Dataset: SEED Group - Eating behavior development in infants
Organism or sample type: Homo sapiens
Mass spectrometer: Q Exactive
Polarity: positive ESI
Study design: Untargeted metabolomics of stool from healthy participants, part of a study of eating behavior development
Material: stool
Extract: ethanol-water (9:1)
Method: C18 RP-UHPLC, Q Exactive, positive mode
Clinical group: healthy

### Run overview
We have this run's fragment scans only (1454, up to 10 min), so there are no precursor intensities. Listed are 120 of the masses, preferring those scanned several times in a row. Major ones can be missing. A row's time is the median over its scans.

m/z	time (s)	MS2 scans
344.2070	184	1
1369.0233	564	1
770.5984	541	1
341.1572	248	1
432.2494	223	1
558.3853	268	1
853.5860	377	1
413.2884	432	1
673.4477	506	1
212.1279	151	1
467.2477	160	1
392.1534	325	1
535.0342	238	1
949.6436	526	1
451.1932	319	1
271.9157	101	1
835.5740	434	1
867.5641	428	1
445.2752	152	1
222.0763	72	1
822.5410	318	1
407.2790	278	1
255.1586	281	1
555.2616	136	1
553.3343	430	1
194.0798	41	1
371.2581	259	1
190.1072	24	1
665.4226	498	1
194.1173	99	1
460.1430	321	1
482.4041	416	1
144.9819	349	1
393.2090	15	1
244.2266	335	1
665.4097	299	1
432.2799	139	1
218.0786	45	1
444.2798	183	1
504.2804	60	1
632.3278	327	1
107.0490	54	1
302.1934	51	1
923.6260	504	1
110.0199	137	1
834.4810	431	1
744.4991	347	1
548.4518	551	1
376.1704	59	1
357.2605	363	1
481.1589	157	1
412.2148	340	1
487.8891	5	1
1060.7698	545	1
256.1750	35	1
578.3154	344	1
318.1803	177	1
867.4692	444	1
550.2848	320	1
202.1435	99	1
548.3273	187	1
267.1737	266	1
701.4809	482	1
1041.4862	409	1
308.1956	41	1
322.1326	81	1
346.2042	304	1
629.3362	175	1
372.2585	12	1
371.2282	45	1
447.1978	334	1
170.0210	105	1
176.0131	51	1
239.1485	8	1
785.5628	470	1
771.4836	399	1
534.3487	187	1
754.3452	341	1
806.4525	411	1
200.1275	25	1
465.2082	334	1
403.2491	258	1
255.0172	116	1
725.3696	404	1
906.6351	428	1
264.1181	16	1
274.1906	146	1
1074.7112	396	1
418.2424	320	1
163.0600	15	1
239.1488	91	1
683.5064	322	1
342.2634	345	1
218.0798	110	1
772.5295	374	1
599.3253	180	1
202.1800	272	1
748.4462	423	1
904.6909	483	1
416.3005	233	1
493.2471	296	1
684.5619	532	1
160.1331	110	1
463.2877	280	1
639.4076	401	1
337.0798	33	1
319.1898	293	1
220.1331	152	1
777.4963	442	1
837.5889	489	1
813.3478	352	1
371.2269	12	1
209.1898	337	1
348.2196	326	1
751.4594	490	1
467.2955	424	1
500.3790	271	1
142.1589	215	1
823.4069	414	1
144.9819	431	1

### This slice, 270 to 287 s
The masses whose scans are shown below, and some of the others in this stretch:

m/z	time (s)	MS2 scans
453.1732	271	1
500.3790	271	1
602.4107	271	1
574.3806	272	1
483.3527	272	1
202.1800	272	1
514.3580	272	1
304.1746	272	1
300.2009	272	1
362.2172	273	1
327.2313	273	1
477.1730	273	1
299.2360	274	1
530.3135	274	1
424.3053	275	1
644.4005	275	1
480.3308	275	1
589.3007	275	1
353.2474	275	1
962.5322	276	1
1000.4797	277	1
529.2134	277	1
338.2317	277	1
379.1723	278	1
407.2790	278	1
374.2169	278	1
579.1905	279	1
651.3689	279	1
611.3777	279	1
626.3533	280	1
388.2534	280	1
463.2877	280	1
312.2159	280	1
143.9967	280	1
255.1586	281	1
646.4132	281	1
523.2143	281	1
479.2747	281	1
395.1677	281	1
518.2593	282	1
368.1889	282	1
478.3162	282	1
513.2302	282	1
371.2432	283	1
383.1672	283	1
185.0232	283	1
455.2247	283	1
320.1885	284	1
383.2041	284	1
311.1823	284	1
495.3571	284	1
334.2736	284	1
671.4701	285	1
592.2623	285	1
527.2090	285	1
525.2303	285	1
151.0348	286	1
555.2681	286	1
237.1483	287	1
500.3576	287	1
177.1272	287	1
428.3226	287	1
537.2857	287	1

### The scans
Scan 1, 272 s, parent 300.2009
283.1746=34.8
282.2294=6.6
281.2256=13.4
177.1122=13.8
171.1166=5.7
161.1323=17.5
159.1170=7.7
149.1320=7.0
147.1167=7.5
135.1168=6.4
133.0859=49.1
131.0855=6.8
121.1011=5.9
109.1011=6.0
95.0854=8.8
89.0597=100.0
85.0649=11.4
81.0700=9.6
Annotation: Tentative composition C12H30NO7+. (p = 0.74).
Peaks:
- 81.0700: C6H9+
- 85.0649: C5H9O+
- 89.0597: C4H9O2+
- 95.0854: C7H11+
- 109.1011: C8H13+
- 121.1011: C9H13+
- 131.0855: C10H11+
- 135.1168: C10H15+
- 147.1167: C11H15+
- 149.1320: C11H17+
- 283.1746: C12H27O7+ (loss of NH3)

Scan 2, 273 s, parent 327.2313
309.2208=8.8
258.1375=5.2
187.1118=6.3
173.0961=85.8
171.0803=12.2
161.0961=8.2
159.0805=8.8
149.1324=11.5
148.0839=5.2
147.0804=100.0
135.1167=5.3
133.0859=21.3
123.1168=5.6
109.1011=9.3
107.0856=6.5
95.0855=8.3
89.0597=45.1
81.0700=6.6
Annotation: Ion formula C22H31O2+; adduct and structure open. (p = 0.98). Likely class: Steroids and steroid derivatives.
Peaks:
- 81.0700: C6H9+
- 95.0855: C7H11+
- 107.0856: C8H11+
- 109.1011: C8H13+
- 123.1168: C9H15+
- 135.1167: C10H15+
- 147.0804: C10H11O+
- 149.1324: C11H17+
- 159.0805: C11H11O+
- 161.0961: C11H13O+
- 171.0803: C12H11O+
- 173.0961: C12H13O+
- 187.1118: C13H15O+
- 309.2208: C22H29O+ (loss of H2O)

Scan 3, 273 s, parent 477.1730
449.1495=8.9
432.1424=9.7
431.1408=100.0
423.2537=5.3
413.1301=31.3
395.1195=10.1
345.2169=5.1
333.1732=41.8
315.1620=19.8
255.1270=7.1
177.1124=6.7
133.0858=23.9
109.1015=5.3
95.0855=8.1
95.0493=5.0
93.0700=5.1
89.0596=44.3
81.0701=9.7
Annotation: Fragments with one fitting formula: 109.1015 C8H13+, 95.0855 C7H11+, 95.0493 C6H7O+, 93.0700 C7H9+, 89.0596 C4H9O2+, 81.0701 C6H9+. Commonly read as 89.0596 (polyethylene glycol unit), though other structures fit. Formula: undetermined. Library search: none.

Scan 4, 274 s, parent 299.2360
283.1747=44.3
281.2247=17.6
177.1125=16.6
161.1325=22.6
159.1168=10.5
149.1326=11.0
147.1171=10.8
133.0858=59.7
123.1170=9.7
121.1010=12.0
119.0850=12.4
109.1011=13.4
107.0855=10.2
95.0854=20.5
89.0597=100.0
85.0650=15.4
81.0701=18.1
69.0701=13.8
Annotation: Tentative composition C21H31O+. Some main peaks are unassigned, so the spectrum may be mixed.

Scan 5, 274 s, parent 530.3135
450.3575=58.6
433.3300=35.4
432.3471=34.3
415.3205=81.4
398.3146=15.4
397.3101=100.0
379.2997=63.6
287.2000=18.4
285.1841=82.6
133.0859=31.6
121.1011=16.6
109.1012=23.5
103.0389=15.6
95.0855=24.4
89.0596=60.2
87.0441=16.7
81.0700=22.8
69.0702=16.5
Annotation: Tentative composition C27H48NO7S+. (p = 0.89). Likely class: Steroids and steroid derivatives.
Peaks:
- 69.0702: C5H9+
- 81.0700: C6H9+
- 87.0441: C4H7O2+
- 95.0855: C7H11+
- 103.0389: C4H7O3+
- 109.1012: C8H13+
- 121.1011: C9H13+
- 285.1841: C19H25O2+
- 287.2000: C19H27O2+
- 432.3471: C27H46NO3+ (loss of H2O4S)
- 433.3300: C27H45O4+ (loss of H3NO3S)
- 450.3575: C27H48NO4+ (loss of SO3)

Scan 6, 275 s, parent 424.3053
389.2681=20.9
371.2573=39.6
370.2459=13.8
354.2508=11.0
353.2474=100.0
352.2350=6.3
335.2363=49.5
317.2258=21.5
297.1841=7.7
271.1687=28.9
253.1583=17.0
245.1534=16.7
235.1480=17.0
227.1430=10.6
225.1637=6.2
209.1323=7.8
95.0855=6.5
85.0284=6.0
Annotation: [M+NH4]+ of C24H38O5; best candidate, uncertain: 7-Ketodeoxycholic acid, CC(CCC(=O)O)C1CCC2C3C(=O)CC4CC(O)CCC4(C)C3CC(O)C12C. (p = 0.66). Likely class: Steroids and steroid derivatives.
Peaks:
- 85.0284: C4H5O2+
- 95.0855: C7H11+
- 209.1323: C16H17+
- 225.1637: C17H21+
- 227.1430: C16H19O+
- 335.2363: C24H31O+
- 353.2474: C24H33O2+
- 371.2573: C24H35O3+ (loss of 2 H2O + NH3)
- 389.2681: C24H37O4+ (loss of H2O + NH3)
Structure candidates for C24H38O5 [M+NH4]+, most likely first:
- 0.66 7-Ketodeoxycholic acid, CC(CCC(=O)O)C1CCC2C3C(=O)CC4CC(O)CCC4(C)C3CC(O)C12C
- 0.34 other

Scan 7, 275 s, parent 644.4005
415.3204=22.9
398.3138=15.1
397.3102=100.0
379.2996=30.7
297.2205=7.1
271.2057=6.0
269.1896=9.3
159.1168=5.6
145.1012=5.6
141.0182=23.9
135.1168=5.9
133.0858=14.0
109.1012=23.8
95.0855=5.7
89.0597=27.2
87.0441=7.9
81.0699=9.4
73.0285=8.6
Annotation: Ion C33H58NO11+, likely [M+NH4]+ of C33H54O11; structure open.

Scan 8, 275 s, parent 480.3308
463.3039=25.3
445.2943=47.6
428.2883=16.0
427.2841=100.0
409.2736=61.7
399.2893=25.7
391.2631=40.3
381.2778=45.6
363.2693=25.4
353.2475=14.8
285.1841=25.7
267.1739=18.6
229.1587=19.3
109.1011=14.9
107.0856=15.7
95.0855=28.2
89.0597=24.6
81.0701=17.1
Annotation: Ion formula C27H46NO6+; adduct and structure open. (p = 0.99).
Peaks:
- 81.0701: C6H9+
- 95.0855: C7H11+
- 107.0856: C8H11+
- 109.1011: C8H13+
- 229.1587: C16H21O+
- 353.2475: C24H33O2+
- 363.2693: C26H35O+
- 381.2778: C26H37O2+
- 391.2631: C27H35O2+
- 399.2893: C26H39O3+
- 409.2736: C27H37O3+
- 427.2841: C27H39O4+ (loss of 2 H2O + NH3)
- 445.2943: C27H41O5+ (loss of H2O + NH3)
- 463.3039: C27H43O6+ (loss of NH3)

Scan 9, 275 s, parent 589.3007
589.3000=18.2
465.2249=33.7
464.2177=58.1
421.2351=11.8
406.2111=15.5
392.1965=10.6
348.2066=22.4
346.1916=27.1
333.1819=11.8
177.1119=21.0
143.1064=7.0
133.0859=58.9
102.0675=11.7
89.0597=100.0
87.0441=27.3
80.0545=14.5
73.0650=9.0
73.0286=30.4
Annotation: Tentative composition C33H41N4O6+. (p = 0.88). Likely class: Tetrapyrroles and derivatives.
Peaks:
- 73.0286: C3H5O2+
- 73.0650: C4H9O+
- 87.0441: C4H7O2+
- 143.1064: C8H15O2+
- 333.1819: C18H25N2O4+
- 346.1916: C22H24N3O+
- 348.2066: C22H26N3O+
- 392.1965: C23H26N3O3+
- 406.2111: C24H28N3O3+
- 464.2177: C26H30N3O5+
- 589.3000: C33H41N4O6+ precursor
Structure candidates for C33H40N4O6 [M+H]+, most likely first:
- 0.10 CC=C1C(=CC2=NC(=Cc3[nH]c(CC4NC(=O)C(CC)=C4C)c(C)c3CCC(=O)O)C(CCC(=O)O)=C2C)NC(=O)C1C (in silico)
- 0.90 other

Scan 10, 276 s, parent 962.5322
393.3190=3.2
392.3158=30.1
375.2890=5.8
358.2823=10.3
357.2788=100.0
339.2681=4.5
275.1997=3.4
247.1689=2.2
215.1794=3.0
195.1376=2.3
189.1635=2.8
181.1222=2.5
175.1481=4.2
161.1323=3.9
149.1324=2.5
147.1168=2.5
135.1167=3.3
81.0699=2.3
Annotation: Tentatively CC(CCC(=O)O)C1CCC2C3CCC4CC(OS(=O)(=O)O)CCC4(C)C3CC(O)C12C or a related isomer (C24H40O7S, [2M+NH4]+). This ion alone may not settle the call. (p = 0.63).
Peaks:
- 175.1481: C13H19+
- 339.2681: C24H35O+
- 357.2788: C24H37O2+
- 375.2890: C24H39O3+
- 392.3158: C24H42NO3+

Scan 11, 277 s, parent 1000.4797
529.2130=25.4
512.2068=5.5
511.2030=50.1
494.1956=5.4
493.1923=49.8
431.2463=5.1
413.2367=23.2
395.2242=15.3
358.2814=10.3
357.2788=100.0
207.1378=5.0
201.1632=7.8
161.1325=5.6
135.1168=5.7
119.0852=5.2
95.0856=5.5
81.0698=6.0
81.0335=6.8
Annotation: Fragments with one fitting formula: 161.1325 C12H17+, 135.1168 C10H15+, 119.0852 C9H11+, 95.0856 C7H11+, 81.0698 C6H9+, 81.0335 C5H5O+. Formula: undetermined. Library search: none.

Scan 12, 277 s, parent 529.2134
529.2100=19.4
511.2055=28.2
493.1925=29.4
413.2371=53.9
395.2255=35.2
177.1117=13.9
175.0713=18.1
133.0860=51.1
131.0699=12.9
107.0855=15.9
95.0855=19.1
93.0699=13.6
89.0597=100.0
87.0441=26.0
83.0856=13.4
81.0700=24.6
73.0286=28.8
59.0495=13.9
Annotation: Neutral losses: 2 H2O to 493.1925. Candidate ion formulas, none certain: C21H37O15+, score 0.82. Top candidate: [M+H]+ of C21H36O15. Assuming C21H37O15+: fragments: 493.1925 C21H33O13+, 413.2371 C18H37O10+, 395.2255 C18H35O9+, 177.1117 C8H17O4+, 131.0699 C6H11O3+, 107.0855 C8H11+, 95.0855 C7H11+, 93.0699 C7H9+, 89.0597 C4H9O2+, 87.0441 C4H7O2+, 83.0856 C6H11+, 81.0700 C6H9+, 73.0286 C3H5O2+, 59.0495 C3H7O+. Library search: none.

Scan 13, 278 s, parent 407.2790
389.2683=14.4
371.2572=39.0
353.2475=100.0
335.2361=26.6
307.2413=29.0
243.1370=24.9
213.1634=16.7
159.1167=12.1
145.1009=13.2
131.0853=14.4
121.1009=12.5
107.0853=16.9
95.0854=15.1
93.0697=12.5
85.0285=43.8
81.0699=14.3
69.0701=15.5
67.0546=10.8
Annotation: Comes out with scan 6, and the two masses fit one molecule, C24H38O5, as [M+NH4]+ there and [M+H]+ here. Without that clue: C24H38O5, [M+H]+: 3-alpha-7-beta-12-keto or an isomer (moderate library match). CC(CCC(=O)O)C1CCC2C3C(O)CC4CC(O)CCC4(C)C3CC(=O)C12C. (Steroids and steroid derivatives).
Peaks:
- 81.0699: C6H9+
- 93.0697: C7H9+
- 95.0854: C7H11+
- 107.0853: C8H11+
- 121.1009: C9H13+
- 131.0853: C10H11+
- 145.1009: C11H13+
- 159.1167: C12H15+
- 213.1634: C16H21+
- 307.2413: C23H31+
- 335.2361: C24H31O+
- 353.2475: C24H33O2+ (loss of 3 H2O)
- 371.2572: C24H35O3+ (loss of 2 H2O)
- 389.2683: C24H37O4+ (loss of H2O)

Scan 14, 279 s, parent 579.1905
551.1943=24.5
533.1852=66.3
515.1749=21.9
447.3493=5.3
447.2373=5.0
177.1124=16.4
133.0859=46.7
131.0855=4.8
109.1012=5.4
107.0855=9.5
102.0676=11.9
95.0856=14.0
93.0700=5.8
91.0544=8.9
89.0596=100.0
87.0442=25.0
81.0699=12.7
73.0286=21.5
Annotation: The ion is best explained as C24H35O16+.
Peaks:
- 73.0286: C3H5O2+
- 81.0699: C6H9+
- 87.0442: C4H7O2+
- 89.0596: C4H9O2+
- 91.0544: C7H7+
- 93.0700: C7H9+
- 95.0856: C7H11+
- 107.0855: C8H11+
- 109.1012: C8H13+
- 131.0855: C10H11+
- 177.1124: C8H17O4+
- 515.1749: C23H31O13+ (loss of CH2O2 + H2O)
- 533.1852: C23H33O14+ (loss of CH2O2)
- 551.1943: C23H35O15+ (loss of CO)

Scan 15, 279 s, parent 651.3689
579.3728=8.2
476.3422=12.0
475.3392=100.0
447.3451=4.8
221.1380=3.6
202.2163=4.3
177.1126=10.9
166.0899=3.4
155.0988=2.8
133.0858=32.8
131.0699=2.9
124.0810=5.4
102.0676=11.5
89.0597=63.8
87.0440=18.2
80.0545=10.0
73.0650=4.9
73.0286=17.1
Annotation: Ion C33H56NaO11+, likely [M+Na]+ of C33H56O11; structure open. (p = 0.85). Likely class: Steroids and steroid derivatives.
Peaks:
- 73.0286: C3H5O2+
- 73.0650: C4H9O+
- 87.0440: C4H7O2+
- 89.0597: C4H9O2+
- 177.1126: C8H17O4+
- 475.3392: C27H48NaO5+

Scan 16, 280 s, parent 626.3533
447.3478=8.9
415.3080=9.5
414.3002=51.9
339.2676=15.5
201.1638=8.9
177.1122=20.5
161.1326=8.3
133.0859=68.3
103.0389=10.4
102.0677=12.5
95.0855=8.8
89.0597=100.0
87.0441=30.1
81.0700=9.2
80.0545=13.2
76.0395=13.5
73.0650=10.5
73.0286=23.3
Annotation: Tentatively Glycochenodeoxycholic acid 3-glucuronide, CC(CCC(=O)NCC(=O)O)C1CCC2C3C(O)CC4CC(OC5OC(C(=O)O)C(O)C(O)C5O)CCC4(C)C3CCC12C or a related isomer (C32H51NO11, [M+H]+). (p = 0.50). Likely class: Steroids and steroid derivatives.
Peaks:
- 73.0286: C3H5O2+
- 73.0650: C4H9O+
- 76.0395: C2H6NO2+
- 81.0700: C6H9+
- 87.0441: C4H7O2+
- 89.0597: C4H9O2+
- 95.0855: C7H11+
- 103.0389: C4H7O3+
- 161.1326: C12H17+
- 177.1122: C8H17O4+
- 201.1638: C15H21+
- 339.2676: C24H35O+
- 414.3002: C26H40NO3+
- 447.3478: C28H47O4+
Structure candidates for C32H51NO11 [M+H]+, most likely first:
- 0.13 Glycochenodeoxycholic acid 3-glucuronide, CC(CCC(=O)NCC(=O)O)C1CCC2C3C(O)CC4CC(OC5OC(C(=O)O)C(O)C(O)C5O)CCC4(C)C3CCC12C
- 0.87 other

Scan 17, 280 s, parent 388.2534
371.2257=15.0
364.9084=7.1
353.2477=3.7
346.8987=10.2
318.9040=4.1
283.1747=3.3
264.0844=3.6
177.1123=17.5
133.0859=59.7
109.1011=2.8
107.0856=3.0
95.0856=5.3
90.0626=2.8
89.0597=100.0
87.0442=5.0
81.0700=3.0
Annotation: Likely Octaethylene glycol, OCCOCCOCCOCCOCCOCCOCCOCCO (C16H34O9, [M+NH4]+). (p = 0.87). Likely class: Organooxygen compounds.
Peaks:
- 87.0442: C4H7O2+
- 89.0597: C4H9O2+ (*CCOCCO)
- 95.0856: C7H11+
- 177.1123: C8H17O4+ (*CCOCCOCCOCCO)
- 371.2257: C16H35O9+ (loss of NH3)
Structure candidates for C16H34O9 [M+NH4]+, most likely first:
- 0.87 Octaethylene glycol, OCCOCCOCCOCCOCCOCCOCCOCCO
- 0.13 other

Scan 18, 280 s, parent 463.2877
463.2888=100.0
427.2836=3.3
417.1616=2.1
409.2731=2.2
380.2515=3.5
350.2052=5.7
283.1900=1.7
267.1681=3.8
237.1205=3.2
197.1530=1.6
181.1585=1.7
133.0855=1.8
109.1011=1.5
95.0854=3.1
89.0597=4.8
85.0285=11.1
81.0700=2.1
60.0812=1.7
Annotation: Fragments with one fitting formula: 109.1011 C8H13+, 95.0854 C7H11+, 89.0597 C4H9O2+, 85.0285 C4H5O2+, 81.0700 C6H9+, 60.0812 C3H10N+. Commonly read as 89.0597 (polyethylene glycol unit), 85.0285 (the acylcarnitine marker), though other structures fit. Formula: undetermined. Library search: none.

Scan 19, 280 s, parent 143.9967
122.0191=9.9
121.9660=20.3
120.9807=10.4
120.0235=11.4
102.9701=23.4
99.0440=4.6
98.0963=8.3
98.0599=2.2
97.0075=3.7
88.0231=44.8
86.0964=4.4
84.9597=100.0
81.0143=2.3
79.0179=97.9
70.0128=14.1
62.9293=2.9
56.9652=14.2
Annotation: Fragments with one fitting formula: 79.0179 C5H3O+. Formula: undetermined. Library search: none.

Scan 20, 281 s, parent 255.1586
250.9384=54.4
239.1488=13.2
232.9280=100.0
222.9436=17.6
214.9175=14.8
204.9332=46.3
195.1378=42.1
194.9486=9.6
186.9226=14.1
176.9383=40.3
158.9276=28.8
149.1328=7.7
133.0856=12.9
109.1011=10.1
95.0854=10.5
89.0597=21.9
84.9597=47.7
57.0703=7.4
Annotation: Ion formula C14H23O4+; adduct and structure open. This scan alone may not settle the call. Some main peaks are unassigned, so the spectrum may be mixed.

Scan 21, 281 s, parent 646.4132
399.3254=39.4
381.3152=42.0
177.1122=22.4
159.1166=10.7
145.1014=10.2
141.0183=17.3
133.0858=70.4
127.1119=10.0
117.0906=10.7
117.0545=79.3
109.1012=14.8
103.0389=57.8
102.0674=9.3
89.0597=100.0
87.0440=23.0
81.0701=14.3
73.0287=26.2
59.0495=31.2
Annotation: Appears at about the same time as scan 15, and the two masses fit one molecule, C33H56O11, as [M+Na]+ there and [M+NH4]+ here. That would make the ion C33H60NO11+.
Peaks:
- 59.0495: C3H7O+
- 73.0287: C3H5O2+
- 81.0701: C6H9+
- 87.0440: C4H7O2+
- 89.0597: C4H9O2+
- 103.0389: C4H7O3+
- 109.1012: C8H13+
- 117.0545: C5H9O3+
- 117.0906: C6H13O2+
- 127.1119: C8H15O+
- 141.0183: C6H5O4+
- 145.1014: C11H13+
- 159.1166: C12H15+
- 177.1122: C8H17O4+

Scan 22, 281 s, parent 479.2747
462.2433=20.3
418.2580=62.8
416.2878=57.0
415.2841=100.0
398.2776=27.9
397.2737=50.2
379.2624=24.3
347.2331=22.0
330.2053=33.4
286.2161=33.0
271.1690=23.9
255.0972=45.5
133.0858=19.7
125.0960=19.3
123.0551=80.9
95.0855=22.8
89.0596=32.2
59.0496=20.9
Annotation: Tentative composition C25H39N2O7+. (p = 0.76).
Peaks:
- 59.0496: C3H7O+
- 95.0855: C7H11+
- 123.0551: C6H7N2O+
- 125.0960: C8H13O+
- 255.0972: C11H15N2O5+
- 271.1690: C18H23O2+
- 286.2161: C19H28NO+
- 330.2053: C20H28NO3+
- 347.2331: C20H31N2O3+
- 418.2580: C24H36NO5+ (loss of CH3NO2)

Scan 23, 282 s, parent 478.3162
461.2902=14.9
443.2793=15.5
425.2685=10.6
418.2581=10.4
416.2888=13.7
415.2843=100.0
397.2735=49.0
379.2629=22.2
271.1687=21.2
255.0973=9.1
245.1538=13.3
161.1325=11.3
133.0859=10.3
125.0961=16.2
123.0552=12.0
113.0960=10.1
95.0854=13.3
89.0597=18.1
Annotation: Ion C27H44NO6+, likely [M+NH4]+ of C27H40O6; structure open. (p = 0.98).
Peaks:
- 95.0854: C7H11+
- 113.0960: C7H13O+
- 125.0961: C8H13O+
- 161.1325: C12H17+
- 245.1538: C16H21O2+
- 271.1687: C18H23O2+
- 379.2629: C26H35O2+
- 397.2735: C26H37O3+
- 415.2843: C26H39O4+ (loss of CH5NO2)
- 418.2581: C24H36NO5+ (loss of C3H8O)
- 425.2685: C27H37O4+ (loss of 2 H2O + NH3)
- 443.2793: C27H39O5+ (loss of H2O + NH3)
- 461.2902: C27H41O6+ (loss of NH3)

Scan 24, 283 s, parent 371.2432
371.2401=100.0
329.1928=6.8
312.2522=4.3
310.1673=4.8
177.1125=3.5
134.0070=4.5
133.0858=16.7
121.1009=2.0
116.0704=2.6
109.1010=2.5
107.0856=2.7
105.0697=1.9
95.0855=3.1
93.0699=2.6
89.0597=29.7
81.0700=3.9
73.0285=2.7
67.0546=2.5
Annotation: Fragments with one fitting formula: 121.1009 C9H13+, 116.0704 C5H10NO2+, 109.1010 C8H13+, 107.0856 C8H11+, 105.0697 C8H9+, 95.0855 C7H11+, 93.0699 C7H9+, 89.0597 C4H9O2+, 81.0700 C6H9+, 73.0285 C3H5O2+, 67.0546 C5H7+. Commonly read as 89.0597 (polyethylene glycol unit), though other structures fit. Candidate ion formulas, none certain: C20H35O6+, score 0.09. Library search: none.

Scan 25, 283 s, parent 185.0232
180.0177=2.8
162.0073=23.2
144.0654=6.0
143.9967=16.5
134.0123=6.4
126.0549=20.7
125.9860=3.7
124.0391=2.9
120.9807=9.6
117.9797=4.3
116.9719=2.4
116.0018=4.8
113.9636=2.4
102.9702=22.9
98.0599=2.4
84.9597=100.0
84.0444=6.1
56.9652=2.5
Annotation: Probably not a sample metabolite as such: calcium adduct ion, CaC5H9N2O3+. (p = 0.68)

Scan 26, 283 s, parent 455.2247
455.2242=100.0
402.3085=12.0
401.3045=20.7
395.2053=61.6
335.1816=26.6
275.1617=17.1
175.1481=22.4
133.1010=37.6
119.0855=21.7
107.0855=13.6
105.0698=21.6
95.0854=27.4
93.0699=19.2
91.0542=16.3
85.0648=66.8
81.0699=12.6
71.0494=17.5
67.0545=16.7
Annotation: Ion C21H36NaO9+, likely [M+Na]+ of C21H36O9; structure open. (p = 0.77).
Peaks:
- 67.0545: C5H7+
- 71.0494: C4H7O+
- 81.0699: C6H9+
- 85.0648: C5H9O+
- 91.0542: C7H7+
- 93.0699: C7H9+
- 95.0854: C7H11+
- 105.0698: C8H9+
- 107.0855: C8H11+
- 119.0855: C9H11+
- 175.1481: C13H19+
- 275.1617: C15H24NaO3+
- 335.1816: C17H28NaO5+
- 455.2242: C21H36NaO9+ precursor

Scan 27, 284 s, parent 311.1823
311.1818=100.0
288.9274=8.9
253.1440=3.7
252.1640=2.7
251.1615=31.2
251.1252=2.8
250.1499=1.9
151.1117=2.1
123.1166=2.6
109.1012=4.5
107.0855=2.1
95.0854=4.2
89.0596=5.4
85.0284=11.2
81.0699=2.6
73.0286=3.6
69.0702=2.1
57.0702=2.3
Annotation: Ion C15H28NaO5+, likely [M+Na]+ of C15H28O5; structure open. (p = 0.85).
Peaks:
- 57.0702: C4H9+
- 69.0702: C5H9+
- 73.0286: C3H5O2+
- 81.0699: C6H9+
- 85.0284: C4H5O2+
- 89.0596: C4H9O2+
- 95.0854: C7H11+
- 107.0855: C8H11+
- 109.1012: C8H13+
- 123.1166: C9H15+
- 151.1117: C10H15O+
- 251.1252: C12H20NaO4+ (loss of C3H8O)
- 251.1615: C13H24NaO3+ (loss of C2H4O2)
- 311.1818: C15H28NaO5+ precursor

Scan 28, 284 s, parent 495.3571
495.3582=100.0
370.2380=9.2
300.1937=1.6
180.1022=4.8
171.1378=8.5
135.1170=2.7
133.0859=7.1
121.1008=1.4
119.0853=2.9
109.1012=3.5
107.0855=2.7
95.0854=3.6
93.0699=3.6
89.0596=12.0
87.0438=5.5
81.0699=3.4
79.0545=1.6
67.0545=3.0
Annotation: Tentative composition C31H47N2O3+. This ion alone may not settle the call. (p = 0.56).
Peaks:
- 67.0545: C5H7+
- 79.0545: C6H7+
- 81.0699: C6H9+
- 87.0438: C4H7O2+
- 93.0699: C7H9+
- 95.0854: C7H11+
- 107.0855: C8H11+
- 109.1012: C8H13+
- 119.0853: C9H11+
- 121.1008: C9H13+
- 135.1170: C10H15+
- 171.1378: C10H19O2+
- 180.1022: C10H14NO2+
- 370.2380: C23H32NO3+
- 495.3582: C31H47N2O3+ precursor

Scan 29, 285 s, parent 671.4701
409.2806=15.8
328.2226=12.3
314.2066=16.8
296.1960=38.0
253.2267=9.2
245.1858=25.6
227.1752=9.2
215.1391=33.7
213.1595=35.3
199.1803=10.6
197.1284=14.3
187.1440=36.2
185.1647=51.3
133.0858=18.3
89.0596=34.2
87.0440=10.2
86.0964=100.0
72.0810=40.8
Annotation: Ion C33H63N6O8+, likely [M+H]+ of C33H62N6O8; structure open. (p = 0.98). Likely class: Carboxylic acids and derivatives.
Peaks:
- 72.0810: C4H10N+
- 86.0964: C5H12N+
- 87.0440: C4H7O2+
- 185.1647: C10H21N2O+
- 187.1440: C9H19N2O2+
- 197.1284: C10H17N2O2+
- 199.1803: C11H23N2O+
- 213.1595: C11H21N2O2+
- 215.1391: C10H19N2O3+
- 227.1752: C12H23N2O2+
- 245.1858: C12H25N2O3+
- 253.2267: C15H29N2O+
- 296.1960: C15H26N3O3+
- 314.2066: C15H28N3O4+
- 328.2226: C16H30N3O4+

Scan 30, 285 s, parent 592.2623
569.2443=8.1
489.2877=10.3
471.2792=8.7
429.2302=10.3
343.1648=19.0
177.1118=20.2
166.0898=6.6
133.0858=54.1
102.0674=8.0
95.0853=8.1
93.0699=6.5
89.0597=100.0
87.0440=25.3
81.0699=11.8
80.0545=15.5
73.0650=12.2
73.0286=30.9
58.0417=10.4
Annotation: Fragments with one fitting formula: 95.0853 C7H11+, 93.0699 C7H9+, 89.0597 C4H9O2+, 87.0440 C4H7O2+, 81.0699 C6H9+, 73.0650 C4H9O+, 73.0286 C3H5O2+. Commonly read as 89.0597 (polyethylene glycol unit), though other structures fit. Formula: undetermined. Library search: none.

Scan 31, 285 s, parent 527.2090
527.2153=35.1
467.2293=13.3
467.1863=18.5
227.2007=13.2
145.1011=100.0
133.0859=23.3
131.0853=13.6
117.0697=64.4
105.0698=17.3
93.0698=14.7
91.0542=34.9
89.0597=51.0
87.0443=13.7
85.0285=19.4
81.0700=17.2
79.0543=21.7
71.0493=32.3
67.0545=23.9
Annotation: Fragments with one fitting formula: 145.1011 C11H13+, 131.0853 C10H11+, 117.0697 C9H9+, 105.0698 C8H9+, 93.0698 C7H9+, 91.0542 C7H7+, 89.0597 C4H9O2+, 87.0443 C4H7O2+, 85.0285 C4H5O2+, 81.0700 C6H9+, 79.0543 C6H7+, 71.0493 C4H7O+, 67.0545 C5H7+. Commonly read as 91.0542 (benzyl or tropylium), 89.0597 (polyethylene glycol unit), though other structures fit. Candidate ion formulas, none certain: C23H36NaO12+, score 0.44; C29H35O7S+, score 0.35; C20H35N2O14+, score 0.13. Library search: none.

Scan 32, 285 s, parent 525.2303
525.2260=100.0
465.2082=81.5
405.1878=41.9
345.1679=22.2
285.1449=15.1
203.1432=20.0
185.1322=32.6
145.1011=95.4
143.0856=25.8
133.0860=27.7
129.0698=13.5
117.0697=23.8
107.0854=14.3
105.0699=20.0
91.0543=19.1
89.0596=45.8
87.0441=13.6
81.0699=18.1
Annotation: Neutral losses: C2H4O2 to 465.2082, C6H12O6 to 345.1679. Fragments with one fitting formula: 145.1011 C11H13+, 143.0856 C11H11+, 129.0698 C10H9+, 117.0697 C9H9+, 107.0854 C8H11+, 105.0699 C8H9+, 91.0543 C7H7+, 89.0596 C4H9O2+, 87.0441 C4H7O2+, 81.0699 C6H9+. Commonly read as 91.0543 (benzyl or tropylium), 89.0596 (polyethylene glycol unit), though other structures fit. Candidate ion formulas, none certain: C24H38NaO11+, score 0.34; C21H37N2O13+, score 0.11. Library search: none.

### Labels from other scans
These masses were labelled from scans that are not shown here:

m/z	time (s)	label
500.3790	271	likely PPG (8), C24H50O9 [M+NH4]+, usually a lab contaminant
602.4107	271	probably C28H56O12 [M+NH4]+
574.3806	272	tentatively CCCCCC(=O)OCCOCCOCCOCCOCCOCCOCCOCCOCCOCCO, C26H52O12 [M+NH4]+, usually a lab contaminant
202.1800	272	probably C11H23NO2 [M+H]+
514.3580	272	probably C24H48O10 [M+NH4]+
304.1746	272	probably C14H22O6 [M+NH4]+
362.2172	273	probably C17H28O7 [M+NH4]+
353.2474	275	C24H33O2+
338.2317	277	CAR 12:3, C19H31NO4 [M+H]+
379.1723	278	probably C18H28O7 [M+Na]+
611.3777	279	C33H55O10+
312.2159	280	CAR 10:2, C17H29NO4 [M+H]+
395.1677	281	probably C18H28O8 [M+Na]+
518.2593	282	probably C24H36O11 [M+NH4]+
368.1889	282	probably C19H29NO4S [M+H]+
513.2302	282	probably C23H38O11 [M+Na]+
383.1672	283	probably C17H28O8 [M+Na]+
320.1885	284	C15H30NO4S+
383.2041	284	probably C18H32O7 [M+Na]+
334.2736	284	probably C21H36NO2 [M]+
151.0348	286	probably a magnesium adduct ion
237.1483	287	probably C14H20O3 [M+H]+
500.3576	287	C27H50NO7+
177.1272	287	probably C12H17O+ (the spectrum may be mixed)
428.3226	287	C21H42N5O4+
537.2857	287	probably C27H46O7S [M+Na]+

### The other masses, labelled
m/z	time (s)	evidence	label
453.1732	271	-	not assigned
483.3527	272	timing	probably [M+H]+ of the molecule that gives 500.3790 (likely PPG (8)), usually a lab contaminant
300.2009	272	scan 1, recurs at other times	tentatively C12H30NO7+ (perhaps background, or a peak's tail)
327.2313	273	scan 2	C22H31O2+
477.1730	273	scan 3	not assigned
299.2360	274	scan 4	tentatively C21H31O+ (the spectrum may be mixed)
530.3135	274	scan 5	tentatively C27H48NO7S+
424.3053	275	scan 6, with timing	tentatively 7-Ketodeoxycholic acid, C24H38O5 [M+NH4]+, though it may just be [M+NH4]+ of the molecule that gives 407.2790 (tentatively 3-alpha-7-beta-12-keto or an isomer)
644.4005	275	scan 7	probably C33H54O11 [M+NH4]+
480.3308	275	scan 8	C27H46NO6+
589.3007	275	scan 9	tentatively C33H41N4O6+
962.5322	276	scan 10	tentatively CC(CCC(=O)O)C1CCC2C3CCC4CC(OS(=O)(=O)O)CCC4(C)C3CC(O)C12C or an isomer, C24H40O7S [2M+NH4]+
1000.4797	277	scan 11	not assigned
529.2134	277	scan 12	not assigned
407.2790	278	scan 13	tentatively 3-alpha-7-beta-12-keto or an isomer, C24H38O5 [M+H]+
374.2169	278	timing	probably [M+NH4]+ of the molecule that gives 379.1723 (C18H28O7)
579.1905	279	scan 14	C24H35O16+
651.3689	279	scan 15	probably C33H56O11 [M+Na]+
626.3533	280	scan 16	tentatively Glycochenodeoxycholic acid 3-glucuronide or an isomer, C32H51NO11 [M+H]+
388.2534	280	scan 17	likely Octaethylene glycol, C16H34O9 [M+NH4]+, usually a lab contaminant
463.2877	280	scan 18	not assigned
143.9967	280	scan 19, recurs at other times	not assigned (perhaps background, or a peak's tail)
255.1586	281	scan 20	probably C14H23O4+ (the spectrum may be mixed)
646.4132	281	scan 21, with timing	probably [M+NH4]+ of the molecule that gives 651.3689 (C33H56O11)
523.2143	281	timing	probably [M+Na]+ of the molecule that gives 518.2593 (C24H36O11)
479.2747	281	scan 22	tentatively C25H39N2O7+
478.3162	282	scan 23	probably C27H40O6 [M+NH4]+
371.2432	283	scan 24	not assigned
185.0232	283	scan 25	probably a calcium adduct ion
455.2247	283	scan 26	probably C21H36O9 [M+Na]+
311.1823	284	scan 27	probably C15H28O5 [M+Na]+
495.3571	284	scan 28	tentatively C31H47N2O3+
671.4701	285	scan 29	probably C33H62N6O8 [M+H]+
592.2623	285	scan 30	not assigned
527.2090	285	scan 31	not assigned
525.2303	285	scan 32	not assigned
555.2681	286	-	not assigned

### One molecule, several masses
- At 271 s, 2 masses probably come from one molecule, likely PPG (8) (C24H50O9), usually a lab contaminant: 500.3790 [M+NH4]+ and 483.3527 [M+H]+.
- At 278 s, 2 masses probably come from one molecule, C18H28O7: 379.1723 [M+Na]+ and 374.2169 [M+NH4]+.
- At 279 s, 2 masses probably come from one molecule, C33H56O11: 651.3689 [M+Na]+ and 646.4132 [M+NH4]+.
- At 282 s, 2 masses probably come from one molecule, C24H36O11: 518.2593 [M+NH4]+ and 523.2143 [M+Na]+.